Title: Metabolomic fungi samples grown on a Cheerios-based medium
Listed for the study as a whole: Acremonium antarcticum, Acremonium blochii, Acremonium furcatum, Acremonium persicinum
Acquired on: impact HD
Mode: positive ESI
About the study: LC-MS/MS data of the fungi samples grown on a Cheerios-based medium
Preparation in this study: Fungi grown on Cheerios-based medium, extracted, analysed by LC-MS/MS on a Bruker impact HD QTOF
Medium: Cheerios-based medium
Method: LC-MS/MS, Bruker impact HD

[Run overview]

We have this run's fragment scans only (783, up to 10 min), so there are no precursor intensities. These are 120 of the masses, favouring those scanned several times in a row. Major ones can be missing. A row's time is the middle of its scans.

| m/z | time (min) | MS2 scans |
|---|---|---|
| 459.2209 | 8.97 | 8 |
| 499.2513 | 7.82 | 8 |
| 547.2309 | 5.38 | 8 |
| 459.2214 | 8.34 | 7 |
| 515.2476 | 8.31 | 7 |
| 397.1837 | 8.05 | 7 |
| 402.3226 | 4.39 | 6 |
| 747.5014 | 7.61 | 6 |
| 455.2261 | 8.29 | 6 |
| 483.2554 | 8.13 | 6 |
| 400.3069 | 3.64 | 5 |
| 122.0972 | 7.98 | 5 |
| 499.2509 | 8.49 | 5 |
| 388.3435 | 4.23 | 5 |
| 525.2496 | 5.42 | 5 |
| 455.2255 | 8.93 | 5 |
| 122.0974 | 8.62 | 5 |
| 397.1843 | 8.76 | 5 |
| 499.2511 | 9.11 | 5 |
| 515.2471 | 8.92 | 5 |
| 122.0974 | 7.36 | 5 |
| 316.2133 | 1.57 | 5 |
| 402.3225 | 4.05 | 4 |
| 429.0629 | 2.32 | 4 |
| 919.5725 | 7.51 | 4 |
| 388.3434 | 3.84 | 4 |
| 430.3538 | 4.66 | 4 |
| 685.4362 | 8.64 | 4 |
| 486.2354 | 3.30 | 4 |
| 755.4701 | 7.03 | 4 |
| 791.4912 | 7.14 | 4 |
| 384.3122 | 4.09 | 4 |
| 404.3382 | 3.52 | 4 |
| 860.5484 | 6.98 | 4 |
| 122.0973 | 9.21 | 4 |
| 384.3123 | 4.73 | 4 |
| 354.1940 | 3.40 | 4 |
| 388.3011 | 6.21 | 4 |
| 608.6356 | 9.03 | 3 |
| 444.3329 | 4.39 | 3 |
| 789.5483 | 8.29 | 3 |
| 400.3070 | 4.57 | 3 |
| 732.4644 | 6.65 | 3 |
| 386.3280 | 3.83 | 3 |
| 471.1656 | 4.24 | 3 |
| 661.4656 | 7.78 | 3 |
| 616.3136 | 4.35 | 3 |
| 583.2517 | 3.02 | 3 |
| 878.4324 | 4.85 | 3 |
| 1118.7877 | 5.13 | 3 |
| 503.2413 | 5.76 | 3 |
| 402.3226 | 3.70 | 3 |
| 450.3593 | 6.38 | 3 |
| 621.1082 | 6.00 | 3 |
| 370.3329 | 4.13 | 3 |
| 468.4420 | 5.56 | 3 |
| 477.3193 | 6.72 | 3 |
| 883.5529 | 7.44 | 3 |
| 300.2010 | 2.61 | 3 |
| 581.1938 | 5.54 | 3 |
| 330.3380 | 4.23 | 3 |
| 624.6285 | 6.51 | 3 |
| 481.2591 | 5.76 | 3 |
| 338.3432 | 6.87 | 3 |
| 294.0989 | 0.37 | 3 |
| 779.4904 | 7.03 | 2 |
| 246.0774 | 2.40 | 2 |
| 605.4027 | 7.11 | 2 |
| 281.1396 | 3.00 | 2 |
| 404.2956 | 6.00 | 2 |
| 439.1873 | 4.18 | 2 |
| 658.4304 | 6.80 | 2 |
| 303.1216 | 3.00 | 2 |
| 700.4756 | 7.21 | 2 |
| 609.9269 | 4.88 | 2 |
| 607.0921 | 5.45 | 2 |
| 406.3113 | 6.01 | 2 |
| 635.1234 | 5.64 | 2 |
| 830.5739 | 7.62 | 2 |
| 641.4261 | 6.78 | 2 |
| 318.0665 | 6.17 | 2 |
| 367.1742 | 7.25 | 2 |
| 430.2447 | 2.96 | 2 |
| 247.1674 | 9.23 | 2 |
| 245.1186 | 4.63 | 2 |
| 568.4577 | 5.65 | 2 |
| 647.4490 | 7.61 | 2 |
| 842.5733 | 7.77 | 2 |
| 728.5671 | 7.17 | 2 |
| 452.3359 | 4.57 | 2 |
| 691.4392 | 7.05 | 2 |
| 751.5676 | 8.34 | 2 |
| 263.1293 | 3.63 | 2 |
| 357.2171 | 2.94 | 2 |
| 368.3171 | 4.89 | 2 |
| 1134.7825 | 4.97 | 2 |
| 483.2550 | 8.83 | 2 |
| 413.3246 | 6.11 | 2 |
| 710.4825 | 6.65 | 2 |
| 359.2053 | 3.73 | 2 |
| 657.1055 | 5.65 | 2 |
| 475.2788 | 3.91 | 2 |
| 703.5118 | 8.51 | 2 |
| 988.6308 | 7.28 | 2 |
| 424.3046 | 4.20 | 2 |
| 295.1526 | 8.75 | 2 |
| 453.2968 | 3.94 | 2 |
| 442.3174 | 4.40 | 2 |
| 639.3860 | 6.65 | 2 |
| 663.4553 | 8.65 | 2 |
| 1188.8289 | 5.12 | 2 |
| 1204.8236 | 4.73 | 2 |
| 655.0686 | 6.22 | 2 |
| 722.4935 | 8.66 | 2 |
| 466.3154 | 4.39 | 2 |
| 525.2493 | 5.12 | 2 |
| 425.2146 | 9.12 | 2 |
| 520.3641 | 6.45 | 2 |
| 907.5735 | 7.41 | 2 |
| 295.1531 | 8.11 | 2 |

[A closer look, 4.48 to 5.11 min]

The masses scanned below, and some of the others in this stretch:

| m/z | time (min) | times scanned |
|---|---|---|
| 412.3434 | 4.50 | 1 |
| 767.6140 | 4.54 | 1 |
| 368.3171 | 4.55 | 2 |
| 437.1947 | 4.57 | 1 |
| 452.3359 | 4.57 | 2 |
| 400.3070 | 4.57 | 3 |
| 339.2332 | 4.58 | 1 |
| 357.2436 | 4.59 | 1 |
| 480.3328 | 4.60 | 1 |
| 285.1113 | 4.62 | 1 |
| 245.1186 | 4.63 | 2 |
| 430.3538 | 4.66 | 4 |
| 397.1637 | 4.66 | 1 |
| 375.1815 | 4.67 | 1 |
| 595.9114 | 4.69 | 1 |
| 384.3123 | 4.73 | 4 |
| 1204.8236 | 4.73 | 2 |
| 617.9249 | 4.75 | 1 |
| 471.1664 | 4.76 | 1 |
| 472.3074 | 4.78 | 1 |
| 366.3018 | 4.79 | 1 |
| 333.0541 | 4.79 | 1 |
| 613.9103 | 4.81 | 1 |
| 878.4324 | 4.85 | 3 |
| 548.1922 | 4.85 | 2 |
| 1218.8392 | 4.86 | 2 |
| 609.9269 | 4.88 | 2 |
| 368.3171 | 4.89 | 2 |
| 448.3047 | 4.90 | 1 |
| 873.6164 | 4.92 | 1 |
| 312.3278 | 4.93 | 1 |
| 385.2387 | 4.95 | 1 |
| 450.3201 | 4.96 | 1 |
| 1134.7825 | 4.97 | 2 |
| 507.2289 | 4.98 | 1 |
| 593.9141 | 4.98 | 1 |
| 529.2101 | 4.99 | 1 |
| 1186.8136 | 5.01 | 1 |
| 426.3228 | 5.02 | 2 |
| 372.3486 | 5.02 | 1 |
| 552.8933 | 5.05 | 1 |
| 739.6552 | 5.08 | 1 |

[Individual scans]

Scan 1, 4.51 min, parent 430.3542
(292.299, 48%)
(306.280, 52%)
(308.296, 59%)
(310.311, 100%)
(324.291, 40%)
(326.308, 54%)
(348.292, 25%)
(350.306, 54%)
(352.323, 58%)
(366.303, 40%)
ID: Best ion formula, uncertain: C24H48NO5+.
Annotated peaks: 308.296 = C20H38NO+; 310.311 = C20H40NO+; 324.291 = C20H38NO2+; 326.308 = C20H40NO2+; 348.292 = C22H38NO2+; 352.323 = C22H42NO2+ (C2H6O3 lost); 366.303 = C22H40NO3+

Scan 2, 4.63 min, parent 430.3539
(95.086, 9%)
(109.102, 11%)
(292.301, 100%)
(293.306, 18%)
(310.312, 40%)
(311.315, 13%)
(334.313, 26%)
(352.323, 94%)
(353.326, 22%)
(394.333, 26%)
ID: The ion is C24H48NO5+.
Annotated peaks: 95.086 = C7H11+; 109.102 = C8H13+; 292.301 = C20H38N+; 310.312 = C20H40NO+; 334.313 = C22H40NO+; 352.323 = C22H42NO2+ (C2H6O3 lost); 394.333 = C24H44NO3+ (2 H2O lost)

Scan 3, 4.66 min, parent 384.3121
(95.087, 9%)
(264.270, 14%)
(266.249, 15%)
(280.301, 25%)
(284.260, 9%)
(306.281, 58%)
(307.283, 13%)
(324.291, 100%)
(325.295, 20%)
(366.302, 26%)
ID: The ion is C22H42NO4+.
Annotated peaks: 95.087 = C7H11+; 264.270 = C18H34N+; 266.249 = C17H32NO+; 280.301 = C19H38N+; 284.260 = C17H34NO2+; 306.281 = C20H36NO+ (C2H6O3 lost); 324.291 = C20H38NO2+ (C2H4O2 lost); 366.302 = C22H40NO3+ (H2O lost)

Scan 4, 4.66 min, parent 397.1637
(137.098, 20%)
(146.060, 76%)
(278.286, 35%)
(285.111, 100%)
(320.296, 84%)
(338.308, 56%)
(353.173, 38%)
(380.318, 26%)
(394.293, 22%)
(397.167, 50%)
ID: Best ion formula, uncertain: C21H26NaO6+. Much of the strong signal is not assigned to this ion.

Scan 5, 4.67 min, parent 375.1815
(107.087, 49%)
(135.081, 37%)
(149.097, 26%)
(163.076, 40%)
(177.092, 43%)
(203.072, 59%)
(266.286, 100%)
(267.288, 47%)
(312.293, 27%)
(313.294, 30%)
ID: C21H27O6+; most likely C21H26O6 as [M+H]+. No structure assigned.
Structure candidates for C21H26O6 [M+H]+, most likely first: 0.09 2-Desmethylquassin, COC1=C(C)C2CC(=O)OC3CC4C(C)C=C(O)C(=O)C4(C)C(C1=O)C32C; 0.03 COC1=CC(C)C2CC3OC(=O)CC4C(C)=C(O)C(=O)C(C2(C)C1=O)C34C; 0.88 none of these
Annotated peaks: 107.087 = C8H11+; 135.081 = C9H11O+; 149.097 = C10H13O+; 163.076 = C10H11O2+; 177.092 = C11H13O2+; 203.072 = C12H11O3+

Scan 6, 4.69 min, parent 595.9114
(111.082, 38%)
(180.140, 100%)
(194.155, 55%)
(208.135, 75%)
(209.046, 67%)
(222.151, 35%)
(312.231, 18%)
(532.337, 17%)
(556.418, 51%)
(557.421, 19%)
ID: Fragments with one fitting formula: 111.082 C7H11O+.

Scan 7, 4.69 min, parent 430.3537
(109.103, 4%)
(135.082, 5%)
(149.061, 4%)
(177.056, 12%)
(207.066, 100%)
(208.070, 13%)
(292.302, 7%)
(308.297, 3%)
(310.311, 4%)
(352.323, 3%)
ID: The ion is C24H48NO5+. A better scan would help confirm this.

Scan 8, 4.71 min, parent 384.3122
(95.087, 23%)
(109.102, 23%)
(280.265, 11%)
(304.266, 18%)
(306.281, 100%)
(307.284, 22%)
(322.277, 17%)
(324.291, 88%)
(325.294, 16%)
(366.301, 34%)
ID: The ion is C22H42NO4+.
Annotated peaks: 95.087 = C7H11+; 109.102 = C8H13+; 280.265 = C18H34NO+; 304.266 = C20H34NO+; 306.281 = C20H36NO+ (C2H6O3 lost); 322.277 = C20H36NO2+ (C2H6O2 lost); 324.291 = C20H38NO2+ (C2H4O2 lost)

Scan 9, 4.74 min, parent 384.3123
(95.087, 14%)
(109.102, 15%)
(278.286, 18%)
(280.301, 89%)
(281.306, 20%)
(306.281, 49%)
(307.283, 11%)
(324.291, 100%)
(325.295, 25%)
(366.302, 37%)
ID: The ion is C22H42NO4+.
Annotated peaks: 95.087 = C7H11+; 109.102 = C8H13+; 278.286 = C19H36N+; 280.301 = C19H38N+; 306.281 = C20H36NO+ (C2H6O3 lost); 324.291 = C20H38NO2+ (C2H4O2 lost); 366.302 = C22H40NO3+ (H2O lost)

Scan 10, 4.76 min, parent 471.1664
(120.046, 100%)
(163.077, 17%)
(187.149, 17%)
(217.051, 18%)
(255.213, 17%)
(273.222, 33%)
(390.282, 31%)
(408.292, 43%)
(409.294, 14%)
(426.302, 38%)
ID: No annotation.

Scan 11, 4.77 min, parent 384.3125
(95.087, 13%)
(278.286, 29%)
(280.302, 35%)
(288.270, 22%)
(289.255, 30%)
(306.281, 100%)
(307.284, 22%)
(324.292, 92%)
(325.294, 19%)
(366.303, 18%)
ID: The ion is C22H42NO4+.
Annotated peaks: 95.087 = C7H11+; 278.286 = C19H36N+; 280.302 = C19H38N+; 288.270 = C20H34N+; 289.255 = C20H33O+; 306.281 = C20H36NO+ (C2H6O3 lost); 324.292 = C20H38NO2+ (C2H4O2 lost); 366.303 = C22H40NO3+ (H2O lost)

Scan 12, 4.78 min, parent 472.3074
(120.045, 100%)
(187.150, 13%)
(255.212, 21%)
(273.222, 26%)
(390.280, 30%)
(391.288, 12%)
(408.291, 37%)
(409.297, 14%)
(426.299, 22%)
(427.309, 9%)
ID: C28H42NO5+; most likely C28H41NO5 as [M+H]+. No structure assigned.
Annotated peaks: 120.045 = C7H6NO+; 187.150 = C14H19+; 255.212 = C19H27+; 273.222 = C19H29O+; 390.280 = C24H38O4+•; 391.288 = C24H39O4+ (C4H3NO lost)

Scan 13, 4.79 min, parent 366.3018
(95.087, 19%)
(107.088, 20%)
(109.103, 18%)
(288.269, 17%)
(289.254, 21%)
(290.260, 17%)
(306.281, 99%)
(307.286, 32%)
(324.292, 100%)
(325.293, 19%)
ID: The ion is C22H40NO3+.
Annotated peaks: 109.103 = C8H13+; 289.254 = C20H33O+ (C2H7NO2 lost); 306.281 = C20H36NO+ (C2H4O2 lost); 324.292 = C20H38NO2+ (C2H2O lost)

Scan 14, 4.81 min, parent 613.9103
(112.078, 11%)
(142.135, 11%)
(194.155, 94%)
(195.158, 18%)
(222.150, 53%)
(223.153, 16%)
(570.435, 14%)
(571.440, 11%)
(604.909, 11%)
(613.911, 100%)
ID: Not annotated.

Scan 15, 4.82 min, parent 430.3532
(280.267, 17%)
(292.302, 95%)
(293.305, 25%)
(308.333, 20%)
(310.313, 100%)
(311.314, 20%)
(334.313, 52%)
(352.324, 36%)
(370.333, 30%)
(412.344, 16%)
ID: The ion is C24H48NO5+.
Annotated peaks: 280.267 = C18H34NO+; 292.302 = C20H38N+; 308.333 = C21H42N+; 310.313 = C20H40NO+; 334.313 = C22H40NO+; 352.324 = C22H42NO2+ (C2H6O3 lost); 370.333 = C22H44NO3+ (C2H4O2 lost); 412.344 = C24H46NO4+ (H2O lost)

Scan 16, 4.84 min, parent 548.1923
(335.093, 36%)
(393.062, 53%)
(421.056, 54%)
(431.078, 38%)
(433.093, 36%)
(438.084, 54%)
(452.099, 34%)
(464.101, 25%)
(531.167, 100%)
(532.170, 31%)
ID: Mass differences fit NH3 to 531.167. Tentative formulas, best first: C28H31NNaO9+ 0.30; C22H34N3O11S+ 0.23.

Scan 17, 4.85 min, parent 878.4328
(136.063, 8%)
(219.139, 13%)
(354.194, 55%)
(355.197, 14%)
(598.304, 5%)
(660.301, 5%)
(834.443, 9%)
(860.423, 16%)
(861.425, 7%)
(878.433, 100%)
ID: Mass differences fit H2O to 860.423, CO2 to 834.443. Fragments with one fitting formula: 136.063 C5H6N5+.

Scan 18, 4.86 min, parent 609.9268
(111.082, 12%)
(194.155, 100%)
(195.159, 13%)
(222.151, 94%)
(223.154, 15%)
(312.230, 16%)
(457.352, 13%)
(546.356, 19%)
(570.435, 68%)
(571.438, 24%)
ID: Fragments with one fitting formula: 111.082 C7H11O+.

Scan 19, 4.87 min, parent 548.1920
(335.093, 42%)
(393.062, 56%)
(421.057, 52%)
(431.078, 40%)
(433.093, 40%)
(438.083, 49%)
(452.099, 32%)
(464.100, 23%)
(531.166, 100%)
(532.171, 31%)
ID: Mass differences fit NH3 to 531.166. Tentative formulas, best first: C28H31NNaO9+ 0.40.

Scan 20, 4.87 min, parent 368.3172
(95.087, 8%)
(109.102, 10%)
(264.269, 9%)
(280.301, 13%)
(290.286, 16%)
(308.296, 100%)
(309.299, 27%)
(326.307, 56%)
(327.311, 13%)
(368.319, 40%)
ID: [M+H]+ of C22H41NO3; a weak lead is 3-O-acetylspectaline, CC(=O)CCCCCCCCCCCCC1CCC(OC(C)=O)C(C)N1 or something close to it.
Annotated peaks: 95.087 = C7H11+; 109.102 = C8H13+; 264.269 = C18H34N+; 280.301 = C19H38N+ (C3H4O3 lost); 290.286 = C20H36N+ (C2H6O3 lost); 308.296 = C20H38NO+ (C2H4O2 lost); 326.307 = C20H40NO2+ (C2H2O lost); 368.319 = C22H42NO3+ (precursor)

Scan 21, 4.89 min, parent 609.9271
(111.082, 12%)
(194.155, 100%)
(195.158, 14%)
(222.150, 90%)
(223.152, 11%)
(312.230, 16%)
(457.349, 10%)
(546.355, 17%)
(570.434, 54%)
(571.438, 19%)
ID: Fragments with one fitting formula: 111.082 C7H11O+.

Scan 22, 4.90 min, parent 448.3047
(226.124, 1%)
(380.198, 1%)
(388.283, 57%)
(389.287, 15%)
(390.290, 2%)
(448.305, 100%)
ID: Likely N,O,O-Triacetylsphingosine, CCCCCCCCCCCCCC=CC(OC(C)=O)C(COC(C)=O)NC(C)=O or a close isomer (C24H43NO5, [M+Na]+).
Annotated peaks: 388.283 = C22H39NNaO3+ (C2H4O2 lost); 448.305 = C24H43NNaO5+ (precursor)

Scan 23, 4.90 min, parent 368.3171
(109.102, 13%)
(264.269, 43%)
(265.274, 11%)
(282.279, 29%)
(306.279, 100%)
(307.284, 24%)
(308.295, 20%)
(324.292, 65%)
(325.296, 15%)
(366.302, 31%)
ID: The ion is C22H42NO3+.

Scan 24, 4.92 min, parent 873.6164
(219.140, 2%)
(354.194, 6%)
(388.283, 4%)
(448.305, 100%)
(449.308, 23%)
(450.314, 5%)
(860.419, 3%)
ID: [2M+Na]+ of C24H43NO5; a weak lead is N,O,O-Triacetylsphingosine, CCCCCCCCCCCCCC=CC(OC(C)=O)C(COC(C)=O)NC(C)=O or something close to it. This ion alone may not settle the call.
Annotated peaks: 354.194 = C18H28NO6+

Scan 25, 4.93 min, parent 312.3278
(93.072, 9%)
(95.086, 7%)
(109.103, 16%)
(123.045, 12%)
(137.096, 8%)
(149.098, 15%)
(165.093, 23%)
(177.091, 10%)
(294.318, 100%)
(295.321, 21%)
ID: C20H42NO+; most likely C20H41NO as [M+H]+. No structure assigned.
Annotated peaks: 95.086 = C7H11+; 109.103 = C8H13+; 294.318 = C20H40N+ (H2O lost)

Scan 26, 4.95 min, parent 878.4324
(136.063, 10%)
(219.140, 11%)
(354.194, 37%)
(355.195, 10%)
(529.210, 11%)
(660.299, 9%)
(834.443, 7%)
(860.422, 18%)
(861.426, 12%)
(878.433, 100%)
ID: Mass differences fit H2O to 860.422, CO2 to 834.443.

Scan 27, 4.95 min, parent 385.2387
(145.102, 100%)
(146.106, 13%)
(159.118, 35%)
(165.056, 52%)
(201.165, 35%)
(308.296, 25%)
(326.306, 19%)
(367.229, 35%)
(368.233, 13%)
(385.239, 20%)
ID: Best ion formula, uncertain: C24H33O4+.
Annotated peaks: 145.102 = C11H13+; 159.118 = C12H15+; 165.056 = C9H9O3+; 201.165 = C15H21+; 367.229 = C24H31O3+ (H2O lost); 385.239 = C24H33O4+ (precursor)

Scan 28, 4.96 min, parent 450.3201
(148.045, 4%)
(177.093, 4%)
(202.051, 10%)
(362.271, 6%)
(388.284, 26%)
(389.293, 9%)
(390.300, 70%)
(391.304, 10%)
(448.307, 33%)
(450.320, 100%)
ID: Best ion formula, uncertain: C24H45NNaO5+.
Annotated peaks: 177.093 = C11H13O2+; 362.271 = C22H36NO3+; 388.284 = C22H39NNaO3+ (C2H6O2 lost); 390.300 = C22H41NNaO3+ (C2H4O2 lost); 450.320 = C24H45NNaO5+ (precursor)

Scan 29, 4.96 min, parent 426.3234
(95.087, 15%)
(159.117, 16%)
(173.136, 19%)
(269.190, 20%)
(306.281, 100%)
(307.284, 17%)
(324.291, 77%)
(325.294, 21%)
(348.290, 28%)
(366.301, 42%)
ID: Best ion formula, uncertain: C24H44NO5+.
Structure candidates for C24H43NO5 [M+H]+, most likely first: 0.14 N,O,O-Triacetylsphingosine, CCCCCCCCCCCCCC=CC(OC(C)=O)C(COC(C)=O)NC(C)=O; 0.86 none of these
Annotated peaks: 95.087 = C7H11+; 306.281 = C20H36NO+; 324.291 = C20H38NO2+

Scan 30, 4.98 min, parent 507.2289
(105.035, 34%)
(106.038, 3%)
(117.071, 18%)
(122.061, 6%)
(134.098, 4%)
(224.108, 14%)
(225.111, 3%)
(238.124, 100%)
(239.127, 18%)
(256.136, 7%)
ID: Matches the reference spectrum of Asperphenamate. Formula C32H30N2O4, ion [M+H]+, structure c1cccc(CC(COC(=O)C(Cc2ccccc2)NC(=O)c2ccccc2)NC(=O)c2ccccc2)c1.
Annotated peaks: 105.035 = C7H5O+ benzoyl; 117.071 = C9H9+; 122.061 = C7H8NO+; 134.098 = C9H12N+; 224.108 = C15H14NO+; 238.124 = C16H16NO+; 256.136 = C16H18NO2+

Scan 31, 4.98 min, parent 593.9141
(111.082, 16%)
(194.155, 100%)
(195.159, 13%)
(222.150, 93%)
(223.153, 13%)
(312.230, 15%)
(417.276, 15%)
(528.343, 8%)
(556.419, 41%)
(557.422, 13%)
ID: Fragments with one fitting formula: 111.082 C7H11O+.

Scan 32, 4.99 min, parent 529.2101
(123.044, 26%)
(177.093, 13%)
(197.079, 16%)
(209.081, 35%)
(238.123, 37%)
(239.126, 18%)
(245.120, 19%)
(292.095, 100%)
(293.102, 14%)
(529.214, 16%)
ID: Comes out with scan 30, and together they fit one molecule, C32H30N2O4, as [M+H]+ there and [M+Na]+ here. That would make the ion C32H30N2NaO4+.
Annotated peaks: 177.093 = C11H13O2+; 197.079 = C8H14NaO4+; 209.081 = C9H14NaO4+; 238.123 = C14H17NNaO+; 245.120 = C15H17O3+; 529.214 = C32H30N2NaO4+ (precursor)

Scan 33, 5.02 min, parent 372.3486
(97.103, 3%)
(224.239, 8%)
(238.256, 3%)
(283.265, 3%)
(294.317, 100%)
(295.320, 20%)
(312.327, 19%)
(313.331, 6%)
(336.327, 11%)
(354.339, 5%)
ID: Tentatively the lipid Cer 22:0;O2 (C22H45NO3, [M+H]+).
Annotated peaks: 224.239 = C15H30N+; 294.317 = C20H40N+ (C2H6O3 lost); 312.327 = C20H42NO+ (C2H4O2 lost); 354.339 = C22H44NO2+ (H2O lost)

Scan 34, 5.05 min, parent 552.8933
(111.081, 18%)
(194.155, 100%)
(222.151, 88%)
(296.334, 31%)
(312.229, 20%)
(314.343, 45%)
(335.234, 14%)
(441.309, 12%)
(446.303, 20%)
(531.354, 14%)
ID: Unknown.

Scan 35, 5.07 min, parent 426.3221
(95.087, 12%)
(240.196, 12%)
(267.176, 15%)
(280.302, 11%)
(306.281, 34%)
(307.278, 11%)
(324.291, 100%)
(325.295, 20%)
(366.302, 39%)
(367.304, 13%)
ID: C24H44NO5+; most likely C24H43NO5 as [M+H]+. No structure assigned.
Structure candidates for C24H43NO5 [M+H]+, most likely first: 0.38 N,O,O-Triacetylsphingosine, CCCCCCCCCCCCCC=CC(OC(C)=O)C(COC(C)=O)NC(C)=O; 0.62 none of these
Annotated peaks: 95.087 = C7H11+; 280.302 = C19H38N+; 306.281 = C20H36NO+; 324.291 = C20H38NO2+; 366.302 = C22H40NO3+ (C2H4O2 lost)

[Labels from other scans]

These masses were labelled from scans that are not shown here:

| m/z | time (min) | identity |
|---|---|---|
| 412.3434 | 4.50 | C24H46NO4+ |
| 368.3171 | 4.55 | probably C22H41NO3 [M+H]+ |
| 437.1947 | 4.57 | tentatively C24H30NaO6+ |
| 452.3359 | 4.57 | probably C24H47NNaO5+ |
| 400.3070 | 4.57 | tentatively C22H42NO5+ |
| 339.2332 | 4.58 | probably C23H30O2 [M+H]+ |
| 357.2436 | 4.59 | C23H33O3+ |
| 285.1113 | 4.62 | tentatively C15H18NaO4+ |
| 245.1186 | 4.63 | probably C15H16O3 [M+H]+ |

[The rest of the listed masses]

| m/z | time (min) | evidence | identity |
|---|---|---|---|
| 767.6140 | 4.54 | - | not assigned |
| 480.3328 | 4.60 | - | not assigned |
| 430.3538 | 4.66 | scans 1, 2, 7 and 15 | tentatively C24H48NO5+ |
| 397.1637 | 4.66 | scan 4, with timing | probably [M+Na]+ of the molecule that gives 375.1815 (C21H26O6) |
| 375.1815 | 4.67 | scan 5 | probably C21H26O6 [M+H]+ |
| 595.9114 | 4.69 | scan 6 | not assigned |
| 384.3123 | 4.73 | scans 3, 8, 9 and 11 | C22H42NO4+ |
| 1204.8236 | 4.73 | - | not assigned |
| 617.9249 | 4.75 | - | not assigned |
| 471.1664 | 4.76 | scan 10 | not assigned |
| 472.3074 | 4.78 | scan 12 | probably C28H41NO5 [M+H]+ |
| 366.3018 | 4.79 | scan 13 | C22H40NO3+ |
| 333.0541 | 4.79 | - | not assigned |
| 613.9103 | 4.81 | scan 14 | not assigned |
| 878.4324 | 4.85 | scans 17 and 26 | not assigned |
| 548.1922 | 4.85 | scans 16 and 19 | not assigned |
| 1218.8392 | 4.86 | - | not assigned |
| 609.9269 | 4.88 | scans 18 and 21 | not assigned |
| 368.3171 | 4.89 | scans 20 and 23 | tentatively 3-O-acetylspectaline or an isomer, C22H41NO3 [M+H]+ |
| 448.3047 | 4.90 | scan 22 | likely N,O,O-Triacetylsphingosine or an isomer, C24H43NO5 [M+Na]+ |
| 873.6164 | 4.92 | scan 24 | tentatively N,O,O-Triacetylsphingosine or an isomer, C24H43NO5 [2M+Na]+ |
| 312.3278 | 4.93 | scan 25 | probably C20H41NO [M+H]+ |
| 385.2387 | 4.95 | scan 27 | tentatively C24H33O4+ |
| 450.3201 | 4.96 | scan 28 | tentatively C24H45NNaO5+ |
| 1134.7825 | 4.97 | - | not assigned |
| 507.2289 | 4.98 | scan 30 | putatively Asperphenamate, C32H30N2O4 [M+H]+ |
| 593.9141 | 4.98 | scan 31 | not assigned |
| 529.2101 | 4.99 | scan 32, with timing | probably [M+Na]+ of the molecule that gives 507.2289 (putatively Asperphenamate) |
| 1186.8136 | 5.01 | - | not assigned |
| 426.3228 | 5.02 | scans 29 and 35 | probably C24H43NO5 [M+H]+ |
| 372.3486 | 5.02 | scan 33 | tentatively Cer 22:0;O2, C22H45NO3 [M+H]+ |
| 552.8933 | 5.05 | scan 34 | not assigned |
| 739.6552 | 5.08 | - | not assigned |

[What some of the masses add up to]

- At 4.67 min, 2 masses probably come from one molecule, C21H26O6: 375.1815 [M+H]+ and 397.1637 [M+Na]+.
- At 4.98 min, 2 masses probably come from one molecule, putatively Asperphenamate (C32H30N2O4): 507.2289 [M+H]+ and 529.2101 [M+Na]+.